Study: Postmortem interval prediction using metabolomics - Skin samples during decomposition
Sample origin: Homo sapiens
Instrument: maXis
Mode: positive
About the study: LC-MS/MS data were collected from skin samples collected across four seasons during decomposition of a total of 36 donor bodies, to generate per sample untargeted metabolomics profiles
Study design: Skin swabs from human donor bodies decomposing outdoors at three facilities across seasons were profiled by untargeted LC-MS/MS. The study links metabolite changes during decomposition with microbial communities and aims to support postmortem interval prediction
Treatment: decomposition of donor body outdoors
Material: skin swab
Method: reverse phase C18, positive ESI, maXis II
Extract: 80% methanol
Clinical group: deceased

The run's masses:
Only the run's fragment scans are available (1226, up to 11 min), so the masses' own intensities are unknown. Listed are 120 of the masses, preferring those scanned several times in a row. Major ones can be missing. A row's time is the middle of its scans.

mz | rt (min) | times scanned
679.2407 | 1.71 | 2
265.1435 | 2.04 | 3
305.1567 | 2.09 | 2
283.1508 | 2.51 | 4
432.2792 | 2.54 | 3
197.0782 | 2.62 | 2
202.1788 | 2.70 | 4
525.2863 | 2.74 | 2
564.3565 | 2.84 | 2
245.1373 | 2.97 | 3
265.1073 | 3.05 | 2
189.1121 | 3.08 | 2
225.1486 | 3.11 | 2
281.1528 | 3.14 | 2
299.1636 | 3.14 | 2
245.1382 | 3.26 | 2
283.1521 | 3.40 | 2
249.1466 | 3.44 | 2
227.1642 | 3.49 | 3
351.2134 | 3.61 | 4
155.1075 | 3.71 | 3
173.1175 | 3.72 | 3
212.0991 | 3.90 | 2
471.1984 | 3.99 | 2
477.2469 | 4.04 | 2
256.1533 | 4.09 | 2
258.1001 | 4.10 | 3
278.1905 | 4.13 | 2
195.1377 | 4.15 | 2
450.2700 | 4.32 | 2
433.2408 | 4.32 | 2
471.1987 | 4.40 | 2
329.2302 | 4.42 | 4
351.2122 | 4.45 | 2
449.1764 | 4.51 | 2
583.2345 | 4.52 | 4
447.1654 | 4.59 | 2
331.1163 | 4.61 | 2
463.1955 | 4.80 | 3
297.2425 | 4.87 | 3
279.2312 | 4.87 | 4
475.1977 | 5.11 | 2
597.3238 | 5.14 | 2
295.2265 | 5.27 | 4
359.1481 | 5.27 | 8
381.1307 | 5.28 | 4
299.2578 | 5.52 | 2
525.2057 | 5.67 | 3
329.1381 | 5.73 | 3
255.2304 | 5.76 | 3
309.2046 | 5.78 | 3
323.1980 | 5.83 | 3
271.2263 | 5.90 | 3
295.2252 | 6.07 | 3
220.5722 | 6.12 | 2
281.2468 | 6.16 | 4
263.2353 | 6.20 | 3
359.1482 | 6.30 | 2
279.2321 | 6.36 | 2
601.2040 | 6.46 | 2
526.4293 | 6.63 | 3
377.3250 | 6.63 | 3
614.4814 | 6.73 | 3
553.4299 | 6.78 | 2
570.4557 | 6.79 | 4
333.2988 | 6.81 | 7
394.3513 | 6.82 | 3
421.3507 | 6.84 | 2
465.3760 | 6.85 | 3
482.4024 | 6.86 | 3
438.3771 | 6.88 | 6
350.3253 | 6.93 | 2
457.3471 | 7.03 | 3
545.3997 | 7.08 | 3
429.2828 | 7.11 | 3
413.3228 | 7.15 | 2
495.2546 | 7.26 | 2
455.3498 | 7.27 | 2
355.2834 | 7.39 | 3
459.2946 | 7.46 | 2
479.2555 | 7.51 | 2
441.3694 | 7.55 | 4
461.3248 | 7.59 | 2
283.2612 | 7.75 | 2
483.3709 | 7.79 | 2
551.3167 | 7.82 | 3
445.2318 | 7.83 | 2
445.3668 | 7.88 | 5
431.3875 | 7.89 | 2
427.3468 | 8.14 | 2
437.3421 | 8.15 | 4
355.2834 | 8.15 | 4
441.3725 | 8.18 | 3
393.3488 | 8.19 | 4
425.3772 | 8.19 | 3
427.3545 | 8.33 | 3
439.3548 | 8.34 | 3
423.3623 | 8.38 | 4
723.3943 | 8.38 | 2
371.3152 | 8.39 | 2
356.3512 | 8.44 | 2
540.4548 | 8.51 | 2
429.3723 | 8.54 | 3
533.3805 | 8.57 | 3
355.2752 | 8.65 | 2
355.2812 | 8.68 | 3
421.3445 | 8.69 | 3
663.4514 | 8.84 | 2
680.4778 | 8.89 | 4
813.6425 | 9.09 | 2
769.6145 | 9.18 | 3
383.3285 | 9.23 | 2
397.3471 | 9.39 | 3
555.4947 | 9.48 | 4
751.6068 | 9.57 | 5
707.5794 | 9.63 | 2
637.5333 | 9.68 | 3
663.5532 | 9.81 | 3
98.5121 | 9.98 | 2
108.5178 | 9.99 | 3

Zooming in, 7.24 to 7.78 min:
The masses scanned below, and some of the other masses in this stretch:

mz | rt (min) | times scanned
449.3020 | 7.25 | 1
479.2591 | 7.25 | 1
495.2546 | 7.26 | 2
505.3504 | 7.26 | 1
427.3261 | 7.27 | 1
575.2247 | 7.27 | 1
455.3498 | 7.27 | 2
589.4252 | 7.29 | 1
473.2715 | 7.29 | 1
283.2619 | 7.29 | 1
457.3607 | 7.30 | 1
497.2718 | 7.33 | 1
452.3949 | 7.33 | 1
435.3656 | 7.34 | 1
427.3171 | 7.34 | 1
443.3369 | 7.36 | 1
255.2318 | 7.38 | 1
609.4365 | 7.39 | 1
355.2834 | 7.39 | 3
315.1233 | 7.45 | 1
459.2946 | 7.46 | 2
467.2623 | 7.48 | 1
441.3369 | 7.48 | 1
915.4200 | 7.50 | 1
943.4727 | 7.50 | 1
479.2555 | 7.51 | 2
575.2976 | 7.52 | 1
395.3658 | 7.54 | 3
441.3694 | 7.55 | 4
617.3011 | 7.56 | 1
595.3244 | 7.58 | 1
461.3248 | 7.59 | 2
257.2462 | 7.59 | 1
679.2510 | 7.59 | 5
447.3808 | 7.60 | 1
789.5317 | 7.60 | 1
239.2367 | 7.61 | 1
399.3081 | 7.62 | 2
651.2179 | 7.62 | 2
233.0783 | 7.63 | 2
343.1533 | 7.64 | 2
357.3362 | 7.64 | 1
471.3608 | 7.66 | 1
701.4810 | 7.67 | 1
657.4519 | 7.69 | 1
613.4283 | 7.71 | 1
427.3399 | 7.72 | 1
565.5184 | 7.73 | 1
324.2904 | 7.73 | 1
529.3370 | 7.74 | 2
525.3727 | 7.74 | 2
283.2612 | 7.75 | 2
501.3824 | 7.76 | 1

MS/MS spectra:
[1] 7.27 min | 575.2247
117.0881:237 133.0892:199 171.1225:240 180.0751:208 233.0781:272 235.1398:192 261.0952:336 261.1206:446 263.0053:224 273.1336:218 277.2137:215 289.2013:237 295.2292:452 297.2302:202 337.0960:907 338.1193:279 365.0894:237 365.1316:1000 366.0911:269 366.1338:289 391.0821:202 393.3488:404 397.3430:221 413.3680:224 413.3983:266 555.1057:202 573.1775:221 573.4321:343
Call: Ion formula probably C31H36NaO9+. A better scan would help confirm this. Some main peaks are unassigned, so the spectrum may be mixed.

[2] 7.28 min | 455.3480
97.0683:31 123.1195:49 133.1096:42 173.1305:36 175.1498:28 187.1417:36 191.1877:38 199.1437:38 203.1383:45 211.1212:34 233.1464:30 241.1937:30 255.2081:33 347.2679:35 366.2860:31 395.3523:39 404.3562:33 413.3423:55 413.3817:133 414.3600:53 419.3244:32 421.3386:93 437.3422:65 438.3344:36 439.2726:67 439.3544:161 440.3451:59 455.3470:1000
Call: Ion formula probably C30H47O3+. A better scan would help confirm this.

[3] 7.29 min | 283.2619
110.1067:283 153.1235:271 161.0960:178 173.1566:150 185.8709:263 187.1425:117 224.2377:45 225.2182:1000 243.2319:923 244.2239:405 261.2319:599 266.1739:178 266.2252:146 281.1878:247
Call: Ion formula probably C18H35O2+. A better scan would help confirm this. Some main peaks are unassigned, so the spectrum may be mixed.

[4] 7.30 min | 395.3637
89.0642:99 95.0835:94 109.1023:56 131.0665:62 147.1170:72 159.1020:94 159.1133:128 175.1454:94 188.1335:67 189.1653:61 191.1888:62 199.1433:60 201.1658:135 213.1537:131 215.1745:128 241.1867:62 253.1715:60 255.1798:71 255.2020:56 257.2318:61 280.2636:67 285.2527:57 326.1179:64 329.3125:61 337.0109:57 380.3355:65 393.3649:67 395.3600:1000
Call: By mass alone: 109.1023 C8H13+. Tentative formulas, best first: C24H47N2O2+ 0.10.

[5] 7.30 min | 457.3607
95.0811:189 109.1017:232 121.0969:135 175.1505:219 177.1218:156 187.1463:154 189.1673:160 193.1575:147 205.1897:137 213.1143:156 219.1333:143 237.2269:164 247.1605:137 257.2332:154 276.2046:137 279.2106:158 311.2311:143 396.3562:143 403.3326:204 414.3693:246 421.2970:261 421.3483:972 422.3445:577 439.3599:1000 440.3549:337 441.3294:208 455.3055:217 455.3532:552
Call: Mass differences fit 3 H2O to 403.3326. By mass alone: 109.1017 C8H13+.

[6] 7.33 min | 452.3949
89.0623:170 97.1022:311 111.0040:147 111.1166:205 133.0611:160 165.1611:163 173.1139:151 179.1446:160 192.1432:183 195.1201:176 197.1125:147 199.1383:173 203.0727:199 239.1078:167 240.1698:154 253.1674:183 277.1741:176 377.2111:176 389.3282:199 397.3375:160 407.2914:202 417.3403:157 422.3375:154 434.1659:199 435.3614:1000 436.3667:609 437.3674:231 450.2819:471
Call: By mass alone: 111.1166 C8H15+, 97.1022 C7H13+.

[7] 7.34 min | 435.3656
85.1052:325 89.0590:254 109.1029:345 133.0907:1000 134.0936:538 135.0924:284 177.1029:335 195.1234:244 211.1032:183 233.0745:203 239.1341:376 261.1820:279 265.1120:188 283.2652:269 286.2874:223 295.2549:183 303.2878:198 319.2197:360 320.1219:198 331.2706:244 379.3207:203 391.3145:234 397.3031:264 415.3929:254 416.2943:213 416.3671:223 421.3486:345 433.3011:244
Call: Ion formula probably C24H51O6+. The call may need more than this one scan.

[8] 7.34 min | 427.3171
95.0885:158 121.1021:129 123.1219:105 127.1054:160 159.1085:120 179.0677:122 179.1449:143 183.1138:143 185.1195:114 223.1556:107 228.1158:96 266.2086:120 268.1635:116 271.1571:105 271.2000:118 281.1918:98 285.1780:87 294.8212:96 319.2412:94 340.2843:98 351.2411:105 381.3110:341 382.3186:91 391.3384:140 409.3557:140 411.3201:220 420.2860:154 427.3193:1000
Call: Ion formula probably C28H43O3+. A better scan would help confirm this. Some main peaks are unassigned, so the spectrum may be mixed.

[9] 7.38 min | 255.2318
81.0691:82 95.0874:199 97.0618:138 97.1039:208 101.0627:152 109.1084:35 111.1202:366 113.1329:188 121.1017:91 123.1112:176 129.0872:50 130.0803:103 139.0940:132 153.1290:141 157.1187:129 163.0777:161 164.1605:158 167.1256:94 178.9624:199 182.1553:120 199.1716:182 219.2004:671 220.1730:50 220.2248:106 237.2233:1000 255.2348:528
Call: Likely the lipid FA 16:1 (C16H30O2, [M+H]+). Some main peaks are unassigned, so the spectrum may be mixed.

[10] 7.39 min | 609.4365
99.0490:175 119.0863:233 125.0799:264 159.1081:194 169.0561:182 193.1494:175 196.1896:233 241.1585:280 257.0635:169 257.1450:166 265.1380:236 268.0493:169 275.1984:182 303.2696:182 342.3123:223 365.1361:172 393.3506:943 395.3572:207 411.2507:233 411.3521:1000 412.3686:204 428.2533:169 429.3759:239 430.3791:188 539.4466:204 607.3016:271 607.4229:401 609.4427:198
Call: Ion formula probably C35H61O8+. A better scan would help confirm this. Some main peaks are unassigned, so the spectrum may be mixed.

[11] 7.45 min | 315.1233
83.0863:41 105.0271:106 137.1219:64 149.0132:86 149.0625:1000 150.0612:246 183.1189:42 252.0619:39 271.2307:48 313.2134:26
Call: Ion formula probably C18H19O5+. A better scan would help confirm this. Some main peaks are unassigned, so the spectrum may be mixed.

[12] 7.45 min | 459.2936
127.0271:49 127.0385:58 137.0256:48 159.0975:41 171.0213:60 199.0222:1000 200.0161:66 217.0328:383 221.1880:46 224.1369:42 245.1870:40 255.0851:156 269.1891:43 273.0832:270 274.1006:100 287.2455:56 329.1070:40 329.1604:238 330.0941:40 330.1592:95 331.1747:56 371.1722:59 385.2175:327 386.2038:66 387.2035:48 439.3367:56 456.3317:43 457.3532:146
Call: Ion formula probably C24H43O8+. (p = 0.69).
Possible structures for C24H42O8 [M+H]+ (probability): tetratert-butyl butane-1,2,3,4-tetracarboxylate, CC(C)(C)OC(=O)CC(C(=O)OC(C)(C)C)C(CC(=O)OC(C)(C)C)C(=O)OC(C)(C)C 0.07 | tetratert-butyl butane-1,1,4,4-tetracarboxylate, CC(C)(C)OC(=O)C(CCC(C(=O)OC(C)(C)C)C(=O)OC(C)(C)C)C(=O)OC(C)(C)C 0.07 | tetrabutyl butane-1,2,2,4-tetracarboxylate, CCCCOC(=O)CCC(CC(=O)OCCCC)(C(=O)OCCCC)C(=O)OCCCC 0.07 | none of these 0.79
Peak formulas, by exact mass: 387.2035: C19H31O8+ | 331.1747: C16H27O7+ | 329.1604: C16H25O7+ | 221.1880: C15H25O+ | 217.0328: C8H9O7+ | 199.0222: C8H7O6+ | 127.0385: C6H7O3+

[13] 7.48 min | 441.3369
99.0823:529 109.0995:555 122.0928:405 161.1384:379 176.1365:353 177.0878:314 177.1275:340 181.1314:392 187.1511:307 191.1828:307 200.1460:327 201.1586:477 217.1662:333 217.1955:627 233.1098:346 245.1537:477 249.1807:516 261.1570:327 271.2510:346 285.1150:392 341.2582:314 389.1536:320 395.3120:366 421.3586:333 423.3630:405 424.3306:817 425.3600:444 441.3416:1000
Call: Ion formula probably C29H45O3+. Some main peaks are unassigned, so the spectrum may be mixed.

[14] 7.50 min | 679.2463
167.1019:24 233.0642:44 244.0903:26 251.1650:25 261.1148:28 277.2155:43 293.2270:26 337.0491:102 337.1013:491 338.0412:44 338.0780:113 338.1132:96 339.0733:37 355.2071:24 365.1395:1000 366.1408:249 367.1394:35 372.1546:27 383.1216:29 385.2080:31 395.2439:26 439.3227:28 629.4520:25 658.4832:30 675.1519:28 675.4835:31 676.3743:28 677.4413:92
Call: Tentative formulas, best first: C29H43O18+ 0.16.

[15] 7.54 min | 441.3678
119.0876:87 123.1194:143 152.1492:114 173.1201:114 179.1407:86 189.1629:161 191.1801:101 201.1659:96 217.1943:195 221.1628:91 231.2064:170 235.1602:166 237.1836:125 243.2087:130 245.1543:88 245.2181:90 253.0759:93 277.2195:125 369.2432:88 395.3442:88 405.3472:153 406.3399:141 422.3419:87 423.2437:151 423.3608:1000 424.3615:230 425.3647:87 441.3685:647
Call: Ion formula C30H49O2+; adduct and structure open. A better scan would help confirm this. (p = 0.96).
Peak formulas, by exact mass: 441.3685: C30H49O2+ precursor | 423.3608: C30H47O+ | 245.1543: C16H21O2+ | 243.2087: C18H27+ | 237.1836: C15H25O2+ | 217.1943: C16H25+ | 201.1659: C15H21+ | 191.1801: C14H23+ | 189.1629: C14H21+

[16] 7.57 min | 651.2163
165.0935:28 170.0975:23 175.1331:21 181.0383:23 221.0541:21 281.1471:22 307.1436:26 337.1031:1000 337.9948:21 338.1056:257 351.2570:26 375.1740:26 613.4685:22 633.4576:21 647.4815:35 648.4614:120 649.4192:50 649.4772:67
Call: Ion formula C36H36NaO10+; adduct and structure open. A better scan would help confirm this. (p = 0.95)

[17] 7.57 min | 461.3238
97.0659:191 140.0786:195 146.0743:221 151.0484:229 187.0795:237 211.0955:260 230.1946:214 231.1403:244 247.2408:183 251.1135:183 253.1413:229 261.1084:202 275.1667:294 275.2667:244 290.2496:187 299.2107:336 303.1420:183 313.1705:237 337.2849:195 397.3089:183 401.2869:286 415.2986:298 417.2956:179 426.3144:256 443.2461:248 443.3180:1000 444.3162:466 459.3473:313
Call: Ion formula probably C28H45O5+. A better scan would help confirm this. Some main peaks are unassigned, so the spectrum may be mixed.

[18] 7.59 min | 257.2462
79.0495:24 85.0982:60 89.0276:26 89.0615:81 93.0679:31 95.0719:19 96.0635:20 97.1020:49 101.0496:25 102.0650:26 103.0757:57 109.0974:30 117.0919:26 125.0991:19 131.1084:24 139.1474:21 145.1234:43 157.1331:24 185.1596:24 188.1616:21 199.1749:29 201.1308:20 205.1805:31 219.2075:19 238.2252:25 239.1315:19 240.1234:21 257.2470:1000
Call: Ion formula C16H33O2+; adduct and structure open.

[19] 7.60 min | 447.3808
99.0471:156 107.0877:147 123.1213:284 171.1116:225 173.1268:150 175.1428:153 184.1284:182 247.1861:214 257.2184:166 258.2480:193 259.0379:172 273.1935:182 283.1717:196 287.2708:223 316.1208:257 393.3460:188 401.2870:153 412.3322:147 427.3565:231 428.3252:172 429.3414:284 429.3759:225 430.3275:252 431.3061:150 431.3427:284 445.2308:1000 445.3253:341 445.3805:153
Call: Ion formula probably C29H51O3+. A better scan would help confirm this. Some main peaks are unassigned, so the spectrum may be mixed.

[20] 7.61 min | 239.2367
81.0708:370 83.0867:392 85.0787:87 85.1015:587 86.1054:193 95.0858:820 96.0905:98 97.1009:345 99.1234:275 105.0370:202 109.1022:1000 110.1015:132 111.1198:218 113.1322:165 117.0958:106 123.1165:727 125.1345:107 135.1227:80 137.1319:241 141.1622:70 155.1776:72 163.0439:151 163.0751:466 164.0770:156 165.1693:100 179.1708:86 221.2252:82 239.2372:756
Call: Ion formula C16H31O+; adduct and structure open. (p = 1.00).
Peak formulas, by exact mass: 239.2372: C16H31O+ precursor | 221.2252: C16H29+ | 141.1622: C10H21+ | 137.1319: C10H17+ | 123.1165: C9H15+ | 113.1322: C8H17+ | 109.1022: C8H13+ | 97.1009: C7H13+ | 95.0858: C7H11+ | 85.1015: C6H13+ | 83.0867: C6H11+ | 81.0708: C6H9+

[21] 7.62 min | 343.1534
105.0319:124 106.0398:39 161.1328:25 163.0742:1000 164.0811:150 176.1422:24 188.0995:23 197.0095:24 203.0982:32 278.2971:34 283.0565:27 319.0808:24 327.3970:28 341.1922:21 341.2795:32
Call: Tentatively Di(propylene glycol) dibenzoate, CC(COCC(C)OC(=O)c1ccccc1)OC(=O)c1ccccc1 (C20H22O5, [M+H]+). A better scan would help confirm this. (p = 0.59).
Possible structures for C20H22O5 [M+H]+ (probability): Di(propylene glycol) dibenzoate, CC(COCC(C)OC(=O)c1ccccc1)OC(=O)c1ccccc1 0.59 | 2-(2-benzoyloxypropoxy)propyl benzoate, CC(COC(=O)c1ccccc1)OCC(C)OC(=O)c1ccccc1 0.08 | 3-(3-benzoyloxypropoxy)propyl benzoate, O=C(OCCCOCCCOC(=O)c1ccccc1)c1ccccc1 0.06 | none of these 0.27
Peak formulas, by exact mass: 163.0742: C10H11O2+ | 105.0319: C7H5O+

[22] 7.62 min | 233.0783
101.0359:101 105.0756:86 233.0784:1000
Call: C11H14NaO4+; most likely C11H14O4 as [M+Na]+. No structure assigned. Another ion of the same compound would help confirm this. (p = 0.82)

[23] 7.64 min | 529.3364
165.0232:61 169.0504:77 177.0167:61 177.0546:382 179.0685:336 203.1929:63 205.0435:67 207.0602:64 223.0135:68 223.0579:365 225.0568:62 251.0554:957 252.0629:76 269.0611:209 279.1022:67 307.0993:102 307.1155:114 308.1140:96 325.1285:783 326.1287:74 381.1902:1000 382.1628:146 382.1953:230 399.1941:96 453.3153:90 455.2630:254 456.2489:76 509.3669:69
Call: Ion formula probably C28H49O9+.

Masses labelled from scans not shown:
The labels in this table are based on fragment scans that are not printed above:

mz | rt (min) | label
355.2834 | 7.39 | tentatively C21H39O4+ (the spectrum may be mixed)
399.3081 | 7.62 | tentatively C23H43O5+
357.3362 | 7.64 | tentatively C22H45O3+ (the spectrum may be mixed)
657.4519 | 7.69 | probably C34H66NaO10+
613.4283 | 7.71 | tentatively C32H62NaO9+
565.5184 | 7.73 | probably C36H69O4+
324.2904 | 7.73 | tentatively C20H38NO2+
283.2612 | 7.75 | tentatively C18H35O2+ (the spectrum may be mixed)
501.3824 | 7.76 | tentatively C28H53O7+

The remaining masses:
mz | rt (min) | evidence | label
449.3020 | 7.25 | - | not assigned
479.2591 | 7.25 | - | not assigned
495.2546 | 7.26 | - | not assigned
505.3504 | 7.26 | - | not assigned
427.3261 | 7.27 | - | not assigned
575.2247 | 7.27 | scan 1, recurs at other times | tentatively C31H36NaO9+ (the spectrum may be mixed) (perhaps background, or a peak's tail)
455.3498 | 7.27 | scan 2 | tentatively C30H47O3+
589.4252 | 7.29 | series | probably an ethoxylated polymer, one of a series 44.026 Da apart in neutral mass
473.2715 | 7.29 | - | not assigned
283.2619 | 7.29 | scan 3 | tentatively C18H35O2+ (the spectrum may be mixed)
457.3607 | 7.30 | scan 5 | not assigned
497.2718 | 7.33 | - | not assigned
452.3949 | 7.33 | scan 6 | not assigned
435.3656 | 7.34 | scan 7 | tentatively C24H51O6+
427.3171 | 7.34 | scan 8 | tentatively C28H43O3+ (the spectrum may be mixed)
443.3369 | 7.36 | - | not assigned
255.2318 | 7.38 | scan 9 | likely FA 16:1, C16H30O2 [M+H]+ (the spectrum may be mixed)
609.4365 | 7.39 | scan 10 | tentatively C35H61O8+ (the spectrum may be mixed)
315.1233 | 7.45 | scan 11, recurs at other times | tentatively C18H19O5+ (the spectrum may be mixed) (perhaps background, or a peak's tail)
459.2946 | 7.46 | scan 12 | tentatively C24H43O8+
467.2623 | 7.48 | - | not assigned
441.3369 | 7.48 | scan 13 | tentatively C29H45O3+ (the spectrum may be mixed)
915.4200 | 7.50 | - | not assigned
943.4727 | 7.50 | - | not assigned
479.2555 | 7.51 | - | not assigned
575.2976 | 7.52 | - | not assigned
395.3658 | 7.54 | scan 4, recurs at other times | not assigned (perhaps background, or a peak's tail)
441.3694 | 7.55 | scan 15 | probably C30H49O2+
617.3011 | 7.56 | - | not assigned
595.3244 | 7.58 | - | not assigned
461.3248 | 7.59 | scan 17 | tentatively C28H45O5+ (the spectrum may be mixed)
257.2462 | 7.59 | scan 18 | probably C16H33O2+
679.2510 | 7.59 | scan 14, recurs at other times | not assigned (perhaps background, or a peak's tail)
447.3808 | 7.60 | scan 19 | tentatively C29H51O3+ (the spectrum may be mixed)
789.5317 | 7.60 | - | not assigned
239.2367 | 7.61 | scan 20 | C16H31O+
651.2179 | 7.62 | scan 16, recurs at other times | probably C36H36NaO10+ (perhaps background, or a peak's tail)
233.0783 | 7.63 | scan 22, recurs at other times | probably C11H14O4 [M+Na]+ (perhaps background, or a peak's tail)
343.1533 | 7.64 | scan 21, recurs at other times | tentatively Di(propylene glycol) dibenzoate, C20H22O5 [M+H]+, usually a lab contaminant (perhaps background, or a peak's tail)
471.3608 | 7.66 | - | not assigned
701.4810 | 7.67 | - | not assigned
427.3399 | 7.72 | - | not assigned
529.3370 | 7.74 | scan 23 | tentatively C28H49O9+
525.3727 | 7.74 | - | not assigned